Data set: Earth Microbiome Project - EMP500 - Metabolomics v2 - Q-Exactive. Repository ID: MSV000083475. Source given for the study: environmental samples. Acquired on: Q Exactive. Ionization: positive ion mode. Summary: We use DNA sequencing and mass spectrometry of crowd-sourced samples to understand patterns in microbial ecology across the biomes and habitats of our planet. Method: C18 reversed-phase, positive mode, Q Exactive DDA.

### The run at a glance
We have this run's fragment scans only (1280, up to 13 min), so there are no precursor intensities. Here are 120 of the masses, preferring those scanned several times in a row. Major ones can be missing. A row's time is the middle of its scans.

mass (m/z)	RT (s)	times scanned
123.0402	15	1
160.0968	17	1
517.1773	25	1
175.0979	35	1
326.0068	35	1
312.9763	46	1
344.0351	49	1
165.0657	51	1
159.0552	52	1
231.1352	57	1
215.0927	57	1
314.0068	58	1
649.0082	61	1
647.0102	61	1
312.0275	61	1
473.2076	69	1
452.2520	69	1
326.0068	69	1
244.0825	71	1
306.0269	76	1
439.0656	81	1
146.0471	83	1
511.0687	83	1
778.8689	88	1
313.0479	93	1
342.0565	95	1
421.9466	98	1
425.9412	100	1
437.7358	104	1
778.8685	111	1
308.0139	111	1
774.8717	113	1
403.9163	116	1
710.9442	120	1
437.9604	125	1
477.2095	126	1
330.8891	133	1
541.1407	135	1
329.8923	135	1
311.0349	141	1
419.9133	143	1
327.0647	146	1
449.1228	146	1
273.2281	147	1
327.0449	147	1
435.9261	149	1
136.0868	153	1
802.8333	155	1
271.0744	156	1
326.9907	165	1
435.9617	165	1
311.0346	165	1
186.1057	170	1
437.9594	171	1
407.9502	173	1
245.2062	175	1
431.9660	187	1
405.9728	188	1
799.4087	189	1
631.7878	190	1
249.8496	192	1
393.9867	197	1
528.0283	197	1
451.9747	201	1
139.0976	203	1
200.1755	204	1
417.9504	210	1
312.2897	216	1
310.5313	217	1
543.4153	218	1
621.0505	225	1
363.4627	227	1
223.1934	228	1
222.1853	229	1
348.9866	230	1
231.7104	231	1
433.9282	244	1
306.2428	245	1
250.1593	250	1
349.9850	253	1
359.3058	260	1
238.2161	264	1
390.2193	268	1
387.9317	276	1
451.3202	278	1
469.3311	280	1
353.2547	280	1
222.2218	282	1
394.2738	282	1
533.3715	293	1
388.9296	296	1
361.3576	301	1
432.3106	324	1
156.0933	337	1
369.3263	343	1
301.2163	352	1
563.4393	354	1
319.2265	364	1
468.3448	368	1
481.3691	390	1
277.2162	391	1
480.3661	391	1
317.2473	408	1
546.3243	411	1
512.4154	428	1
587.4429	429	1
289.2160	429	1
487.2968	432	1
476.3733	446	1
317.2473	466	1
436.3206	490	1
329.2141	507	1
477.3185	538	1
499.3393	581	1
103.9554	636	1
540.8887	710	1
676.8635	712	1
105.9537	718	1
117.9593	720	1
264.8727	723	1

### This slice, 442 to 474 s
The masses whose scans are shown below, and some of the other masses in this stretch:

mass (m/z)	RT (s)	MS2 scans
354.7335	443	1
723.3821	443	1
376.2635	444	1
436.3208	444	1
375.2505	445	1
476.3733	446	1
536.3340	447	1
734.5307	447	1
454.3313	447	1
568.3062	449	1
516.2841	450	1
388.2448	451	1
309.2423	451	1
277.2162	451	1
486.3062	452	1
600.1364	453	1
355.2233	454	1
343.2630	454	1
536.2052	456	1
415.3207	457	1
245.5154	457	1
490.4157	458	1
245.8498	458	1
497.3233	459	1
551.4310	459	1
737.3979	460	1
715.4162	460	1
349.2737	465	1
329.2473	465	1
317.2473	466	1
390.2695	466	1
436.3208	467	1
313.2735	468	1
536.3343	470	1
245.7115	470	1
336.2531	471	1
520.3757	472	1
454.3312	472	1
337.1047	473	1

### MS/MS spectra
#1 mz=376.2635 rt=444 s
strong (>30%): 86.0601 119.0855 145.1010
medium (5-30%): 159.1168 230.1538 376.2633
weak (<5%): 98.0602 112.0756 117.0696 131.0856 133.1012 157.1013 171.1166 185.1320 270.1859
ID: Best ion formula, uncertain: C26H34NO+.
Peak assignments: 86.0601 C4H8NO+ | 117.0696 C9H9+ | 119.0855 C9H11+ | 145.1010 C11H13+ | 159.1168 C12H15+ | 185.1320 C14H17+ | 230.1538 C15H20NO+ | 376.2633 precursor

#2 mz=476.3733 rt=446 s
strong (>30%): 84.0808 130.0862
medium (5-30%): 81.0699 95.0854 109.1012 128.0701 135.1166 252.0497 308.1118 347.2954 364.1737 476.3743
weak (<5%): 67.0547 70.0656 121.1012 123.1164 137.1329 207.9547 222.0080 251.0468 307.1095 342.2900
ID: Best ion formula, uncertain: C29H50NO4+.
Peak assignments: 81.0699 C6H9+ | 84.0808 C5H10N+ | 95.0854 C7H11+ | 109.1012 C8H13+ | 121.1012 C9H13+ | 123.1164 C9H15+ | 128.0701 C6H10NO2+ | 130.0862 C6H12NO2+ | 135.1166 C10H15+ | 347.2954 C23H39O2+ | 476.3743 precursor

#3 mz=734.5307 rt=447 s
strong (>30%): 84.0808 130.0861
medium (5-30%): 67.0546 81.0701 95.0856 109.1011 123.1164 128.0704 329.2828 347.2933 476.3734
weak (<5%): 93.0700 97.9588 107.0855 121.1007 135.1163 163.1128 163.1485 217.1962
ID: The ion is C41H72N3O8+.
Peak assignments: 67.0546 C5H7+ | 81.0701 C6H9+ | 84.0808 C5H10N+ | 95.0856 C7H11+ | 107.0855 C8H11+ | 109.1011 C8H13+ | 123.1164 C9H15+ | 128.0704 C6H10NO2+ | 130.0861 C6H12NO2+ | 135.1163 C10H15+ | 329.2828 C23H37O+ | 347.2933 C23H39O2+ | 476.3734 C29H50NO4+

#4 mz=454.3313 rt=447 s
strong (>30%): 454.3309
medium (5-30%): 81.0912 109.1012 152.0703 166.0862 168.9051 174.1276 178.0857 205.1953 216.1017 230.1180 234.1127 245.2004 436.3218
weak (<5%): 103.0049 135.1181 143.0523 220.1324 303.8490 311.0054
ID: Ion C29H44NO3+, likely [M+H]+ of C29H43NO3; structure open.
Peak assignments: 109.1012 C8H13+ | 152.0703 C8H10NO2+ | 166.0862 C9H12NO2+ | 174.1276 C12H16N+ | 178.0857 C10H12NO2+ | 205.1953 C15H25+ | 216.1017 C13H14NO2+ | 220.1324 C13H18NO2+ | 230.1180 C14H16NO2+ | 234.1127 C13H16NO3+ | 436.3218 C29H42NO2+ loss of H2O | 454.3309 precursor

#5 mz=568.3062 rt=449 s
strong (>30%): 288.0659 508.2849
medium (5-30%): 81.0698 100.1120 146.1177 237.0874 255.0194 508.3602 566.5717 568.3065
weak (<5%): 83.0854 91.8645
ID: Losses from the precursor: C2H4O2 to 508.2849. Fragments with one fitting formula: 146.1177 C7H16NO2+, 100.1120 C6H14N+, 81.0698 C6H9+.

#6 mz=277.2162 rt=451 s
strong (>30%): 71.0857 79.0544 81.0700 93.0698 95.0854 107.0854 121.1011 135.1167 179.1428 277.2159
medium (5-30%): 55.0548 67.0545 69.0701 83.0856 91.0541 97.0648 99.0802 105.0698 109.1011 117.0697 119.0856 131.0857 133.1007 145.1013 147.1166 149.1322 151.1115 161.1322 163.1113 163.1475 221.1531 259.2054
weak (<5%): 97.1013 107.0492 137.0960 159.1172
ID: The ion is C18H29O2+. May be an in-source fragment.
Peak assignments: 55.0548 C4H7+ | 67.0545 C5H7+ | 69.0701 C5H9+ | 71.0857 C5H11+ | 79.0544 C6H7+ | 81.0700 C6H9+ | 83.0856 C6H11+ | 91.0541 C7H7+ | 93.0698 C7H9+ | 95.0854 C7H11+ | 97.0648 C6H9O+ | 97.1013 C7H13+ | 99.0802 C6H11O+ | 105.0698 C8H9+ | 107.0492 C7H7O+ | 107.0854 C8H11+ | 109.1011 C8H13+ | 117.0697 C9H9+ | 119.0856 C9H11+ | 121.1011 C9H13+ | 131.0857 C10H11+ | 133.1007 C10H13+ | 135.1167 C10H15+ | 137.0960 C9H13O+ | 145.1013 C11H13+ | 147.1166 C11H15+ | 149.1322 C11H17+ | 151.1115 C10H15O+ | 159.1172 C12H15+ | 161.1322 C12H17+ | 163.1113 C11H15O+ | 163.1475 C12H19+ | 179.1428 C12H19O+ loss of C6H10O | 221.1531 C14H21O2+ loss of C4H8 | 259.2054 C18H27O+ loss of H2O | 277.2159 precursor

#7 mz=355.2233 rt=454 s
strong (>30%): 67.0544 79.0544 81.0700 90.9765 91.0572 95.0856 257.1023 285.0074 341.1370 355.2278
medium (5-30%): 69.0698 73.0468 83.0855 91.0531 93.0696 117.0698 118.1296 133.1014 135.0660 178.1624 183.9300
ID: Fragments with one fitting formula: 135.0660 C6H7N4+, 133.1014 C10H13+, 117.0698 C9H9+, 95.0856 C7H11+, 93.0696 C7H9+, 83.0855 C6H11+, 81.0700 C6H9+, 79.0544 C6H7+, 69.0698 C5H9+, 67.0544 C5H7+.

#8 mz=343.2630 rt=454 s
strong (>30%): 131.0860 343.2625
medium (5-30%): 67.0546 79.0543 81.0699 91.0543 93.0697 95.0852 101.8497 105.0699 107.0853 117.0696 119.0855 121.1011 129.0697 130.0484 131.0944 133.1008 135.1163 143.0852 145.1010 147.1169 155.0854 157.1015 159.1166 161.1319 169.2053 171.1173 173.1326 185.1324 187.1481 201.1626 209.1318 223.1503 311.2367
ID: The ion is C23H35O2+.
Peak assignments: 67.0546 C5H7+ | 79.0543 C6H7+ | 81.0699 C6H9+ | 91.0543 C7H7+ | 93.0697 C7H9+ | 95.0852 C7H11+ | 105.0699 C8H9+ | 107.0853 C8H11+ | 117.0696 C9H9+ | 119.0855 C9H11+ | 121.1011 C9H13+ | 129.0697 C10H9+ | 131.0860 C10H11+ | 133.1008 C10H13+ | 135.1163 C10H15+ | 143.0852 C11H11+ | 145.1010 C11H13+ | 147.1169 C11H15+ | 155.0854 C12H11+ | 157.1015 C12H13+ | 159.1166 C12H15+ | 161.1319 C12H17+ | 171.1173 C13H15+ | 173.1326 C13H17+ | 185.1324 C14H17+ | 187.1481 C14H19+ | 311.2367 C22H31O+ loss of CH4O | 343.2625 precursor

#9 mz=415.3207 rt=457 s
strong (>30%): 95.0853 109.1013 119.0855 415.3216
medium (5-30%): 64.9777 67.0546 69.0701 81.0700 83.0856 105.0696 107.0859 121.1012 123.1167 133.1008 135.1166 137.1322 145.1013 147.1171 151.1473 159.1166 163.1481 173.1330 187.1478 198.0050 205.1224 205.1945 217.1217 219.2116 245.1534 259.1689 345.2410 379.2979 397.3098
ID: Ion C27H43O3+, likely [M+H]+ of C27H42O3; structure open.
Peak assignments: 67.0546 C5H7+ | 69.0701 C5H9+ | 81.0700 C6H9+ | 83.0856 C6H11+ | 95.0853 C7H11+ | 105.0696 C8H9+ | 107.0859 C8H11+ | 109.1013 C8H13+ | 119.0855 C9H11+ | 121.1012 C9H13+ | 123.1167 C9H15+ | 133.1008 C10H13+ | 135.1166 C10H15+ | 137.1322 C10H17+ | 145.1013 C11H13+ | 147.1171 C11H15+ | 151.1473 C11H19+ | 159.1166 C12H15+ | 163.1481 C12H19+ | 173.1330 C13H17+ | 187.1478 C14H19+ | 205.1224 C13H17O2+ | 205.1945 C15H25+ | 217.1217 C14H17O2+ | 245.1534 C16H21O2+ | 259.1689 C17H23O2+ | 397.3098 C27H41O2+ loss of H2O | 415.3216 precursor

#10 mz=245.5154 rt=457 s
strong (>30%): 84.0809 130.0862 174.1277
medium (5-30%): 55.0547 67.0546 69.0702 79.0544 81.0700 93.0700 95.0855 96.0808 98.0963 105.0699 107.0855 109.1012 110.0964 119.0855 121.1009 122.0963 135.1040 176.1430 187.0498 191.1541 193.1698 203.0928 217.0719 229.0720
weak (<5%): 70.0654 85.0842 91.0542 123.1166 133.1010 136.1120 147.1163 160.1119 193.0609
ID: No confident match or formula.

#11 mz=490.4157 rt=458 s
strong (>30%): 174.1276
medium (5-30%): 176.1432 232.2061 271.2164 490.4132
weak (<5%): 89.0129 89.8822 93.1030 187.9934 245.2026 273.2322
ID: Tentative formulas, best first: C33H52N3+, score 0.52. The first would be C33H51N3 as [M+H]+. If C33H52N3+: assigned ions: 271.2164 C18H27N2+, 232.2061 C16H26N+, 176.1432 C12H18N+, 174.1276 C12H16N+.

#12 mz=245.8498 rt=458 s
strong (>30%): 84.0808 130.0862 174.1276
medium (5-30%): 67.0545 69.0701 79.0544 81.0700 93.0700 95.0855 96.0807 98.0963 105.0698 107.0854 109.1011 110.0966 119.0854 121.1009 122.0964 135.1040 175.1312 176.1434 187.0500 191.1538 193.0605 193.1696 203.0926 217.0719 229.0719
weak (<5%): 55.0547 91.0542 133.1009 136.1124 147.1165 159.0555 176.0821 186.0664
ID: Unassigned.

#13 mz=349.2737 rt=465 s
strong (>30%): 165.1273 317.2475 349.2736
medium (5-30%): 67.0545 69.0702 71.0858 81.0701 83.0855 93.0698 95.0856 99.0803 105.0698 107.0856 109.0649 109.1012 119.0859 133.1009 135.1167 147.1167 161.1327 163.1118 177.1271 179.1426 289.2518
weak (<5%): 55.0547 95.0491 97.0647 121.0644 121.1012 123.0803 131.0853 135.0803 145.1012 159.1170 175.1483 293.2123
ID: The ion is C22H37O3+.
Peak assignments: 67.0545 C5H7+ | 69.0702 C5H9+ | 71.0858 C5H11+ | 81.0701 C6H9+ | 83.0855 C6H11+ | 93.0698 C7H9+ | 95.0856 C7H11+ | 99.0803 C6H11O+ | 105.0698 C8H9+ | 107.0856 C8H11+ | 109.0649 C7H9O+ | 109.1012 C8H13+ | 119.0859 C9H11+ | 121.0644 C8H9O+ | 133.1009 C10H13+ | 135.0803 C9H11O+ | 135.1167 C10H15+ | 145.1012 C11H13+ | 147.1167 C11H15+ | 161.1327 C12H17+ | 163.1118 C11H15O+ | 165.1273 C11H17O+ | 177.1271 C12H17O+ | 179.1426 C12H19O+ | 289.2518 C20H33O+ loss of C2H4O2 | 317.2475 C21H33O2+ loss of CH4O | 349.2736 precursor

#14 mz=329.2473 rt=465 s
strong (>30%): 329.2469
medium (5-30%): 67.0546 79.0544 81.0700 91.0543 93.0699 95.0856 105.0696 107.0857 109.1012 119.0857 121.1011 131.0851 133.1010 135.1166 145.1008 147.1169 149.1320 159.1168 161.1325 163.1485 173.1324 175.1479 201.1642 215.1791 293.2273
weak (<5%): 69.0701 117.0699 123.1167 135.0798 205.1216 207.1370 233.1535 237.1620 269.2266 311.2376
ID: The ion is C22H33O2+.
Peak assignments: 67.0546 C5H7+ | 69.0701 C5H9+ | 79.0544 C6H7+ | 81.0700 C6H9+ | 91.0543 C7H7+ | 93.0699 C7H9+ | 95.0856 C7H11+ | 105.0696 C8H9+ | 107.0857 C8H11+ | 109.1012 C8H13+ | 117.0699 C9H9+ | 119.0857 C9H11+ | 121.1011 C9H13+ | 123.1167 C9H15+ | 131.0851 C10H11+ | 133.1010 C10H13+ | 135.0798 C9H11O+ | 135.1166 C10H15+ | 145.1008 C11H13+ | 147.1169 C11H15+ | 149.1320 C11H17+ | 159.1168 C12H15+ | 161.1325 C12H17+ | 163.1485 C12H19+ | 173.1324 C13H17+ | 175.1479 C13H19+ | 201.1642 C15H21+ | 205.1216 C13H17O2+ | 207.1370 C13H19O2+ | 215.1791 C16H23+ | 233.1535 C15H21O2+ loss of C7H12 | 269.2266 C20H29+ loss of C2H4O2 | 311.2376 C22H31O+ loss of H2O | 329.2469 precursor

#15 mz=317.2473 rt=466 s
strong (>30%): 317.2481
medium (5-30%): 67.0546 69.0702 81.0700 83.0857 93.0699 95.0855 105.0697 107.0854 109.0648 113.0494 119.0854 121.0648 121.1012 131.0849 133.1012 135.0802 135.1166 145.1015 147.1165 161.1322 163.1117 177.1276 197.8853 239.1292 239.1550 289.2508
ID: The ion is C21H33O2+.
Peak assignments: 67.0546 C5H7+ | 69.0702 C5H9+ | 81.0700 C6H9+ | 83.0857 C6H11+ | 93.0699 C7H9+ | 95.0855 C7H11+ | 105.0697 C8H9+ | 107.0854 C8H11+ | 109.0648 C7H9O+ | 119.0854 C9H11+ | 121.0648 C8H9O+ | 121.1012 C9H13+ | 131.0849 C10H11+ | 133.1012 C10H13+ | 135.0802 C9H11O+ | 135.1166 C10H15+ | 145.1015 C11H13+ | 147.1165 C11H15+ | 161.1322 C12H17+ | 163.1117 C11H15O+ | 177.1276 C12H17O+ | 317.2481 precursor

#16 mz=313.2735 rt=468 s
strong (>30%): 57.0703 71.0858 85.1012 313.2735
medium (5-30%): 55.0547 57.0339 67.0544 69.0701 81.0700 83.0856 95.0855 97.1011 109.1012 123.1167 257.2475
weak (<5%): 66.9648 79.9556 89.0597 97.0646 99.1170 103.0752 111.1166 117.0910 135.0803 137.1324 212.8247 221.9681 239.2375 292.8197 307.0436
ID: The ion is C19H37O3+.
Peak assignments: 55.0547 C4H7+ | 57.0339 C3H5O+ | 57.0703 C4H9+ | 67.0544 C5H7+ | 69.0701 C5H9+ | 71.0858 C5H11+ | 81.0700 C6H9+ | 83.0856 C6H11+ | 85.1012 C6H13+ | 95.0855 C7H11+ | 97.1011 C7H13+ | 103.0752 C5H11O2+ | 109.1012 C8H13+ | 111.1166 C8H15+ | 123.1167 C9H15+ | 135.0803 C9H11O+ | 137.1324 C10H17+ | 239.2375 C16H31O+ loss of C3H6O2 | 257.2475 C16H33O2+ loss of C3H4O | 313.2735 precursor

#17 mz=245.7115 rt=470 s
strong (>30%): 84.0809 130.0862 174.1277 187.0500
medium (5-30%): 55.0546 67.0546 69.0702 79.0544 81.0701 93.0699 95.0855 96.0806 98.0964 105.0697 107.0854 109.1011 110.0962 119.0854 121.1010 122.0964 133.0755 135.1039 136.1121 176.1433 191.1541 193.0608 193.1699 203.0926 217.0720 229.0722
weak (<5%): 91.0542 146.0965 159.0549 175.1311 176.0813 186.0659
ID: Not annotated.

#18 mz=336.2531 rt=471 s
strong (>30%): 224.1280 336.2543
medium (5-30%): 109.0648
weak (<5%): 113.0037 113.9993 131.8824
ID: The ion is C20H34NO3+.
Peak assignments: 109.0648 C7H9O+ | 224.1280 C12H18NO3+ | 336.2543 precursor

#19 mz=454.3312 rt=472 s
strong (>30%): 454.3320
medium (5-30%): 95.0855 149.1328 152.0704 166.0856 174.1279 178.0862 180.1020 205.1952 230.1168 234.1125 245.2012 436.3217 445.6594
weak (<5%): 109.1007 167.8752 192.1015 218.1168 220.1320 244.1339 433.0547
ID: The ion is C29H44NO3+.
Peak assignments: 95.0855 C7H11+ | 109.1007 C8H13+ | 149.1328 C11H17+ | 152.0704 C8H10NO2+ | 166.0856 C9H12NO2+ | 174.1279 C12H16N+ | 178.0862 C10H12NO2+ | 180.1020 C10H14NO2+ | 192.1015 C11H14NO2+ | 205.1952 C15H25+ | 218.1168 C13H16NO2+ | 230.1168 C14H16NO2+ | 234.1125 C13H16NO3+ | 244.1339 C15H18NO2+ | 436.3217 C29H42NO2+ loss of H2O | 454.3320 precursor

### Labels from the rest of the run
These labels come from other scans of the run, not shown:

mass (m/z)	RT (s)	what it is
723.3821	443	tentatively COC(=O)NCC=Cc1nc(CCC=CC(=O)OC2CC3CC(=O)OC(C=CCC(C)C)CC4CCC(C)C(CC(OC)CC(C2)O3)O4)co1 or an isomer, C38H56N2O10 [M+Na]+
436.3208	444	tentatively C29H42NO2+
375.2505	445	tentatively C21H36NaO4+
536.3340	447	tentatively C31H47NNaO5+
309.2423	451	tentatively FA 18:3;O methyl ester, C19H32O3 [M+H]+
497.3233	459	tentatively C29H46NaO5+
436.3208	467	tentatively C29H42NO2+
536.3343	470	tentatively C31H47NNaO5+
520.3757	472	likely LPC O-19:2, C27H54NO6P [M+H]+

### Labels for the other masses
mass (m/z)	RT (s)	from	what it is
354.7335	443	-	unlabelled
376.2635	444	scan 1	tentatively C26H34NO+
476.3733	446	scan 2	tentatively C29H50NO4+
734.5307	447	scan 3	C41H72N3O8+
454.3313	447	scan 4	probably C29H43NO3 [M+H]+
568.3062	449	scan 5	unlabelled
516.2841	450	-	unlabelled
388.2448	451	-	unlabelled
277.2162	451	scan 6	C18H29O2+
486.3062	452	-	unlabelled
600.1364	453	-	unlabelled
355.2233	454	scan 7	unlabelled
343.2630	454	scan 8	C23H35O2+
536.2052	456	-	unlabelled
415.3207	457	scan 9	probably C27H42O3 [M+H]+
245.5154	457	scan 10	unlabelled
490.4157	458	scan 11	unlabelled
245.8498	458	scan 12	unlabelled
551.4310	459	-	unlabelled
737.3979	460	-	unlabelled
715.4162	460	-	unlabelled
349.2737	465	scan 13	C22H37O3+
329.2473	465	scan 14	C22H33O2+
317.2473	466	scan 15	C21H33O2+
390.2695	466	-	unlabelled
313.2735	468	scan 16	C19H37O3+
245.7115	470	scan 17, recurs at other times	unlabelled (perhaps background, or a peak's tail)
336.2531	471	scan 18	C20H34NO3+
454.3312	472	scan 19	C29H44NO3+
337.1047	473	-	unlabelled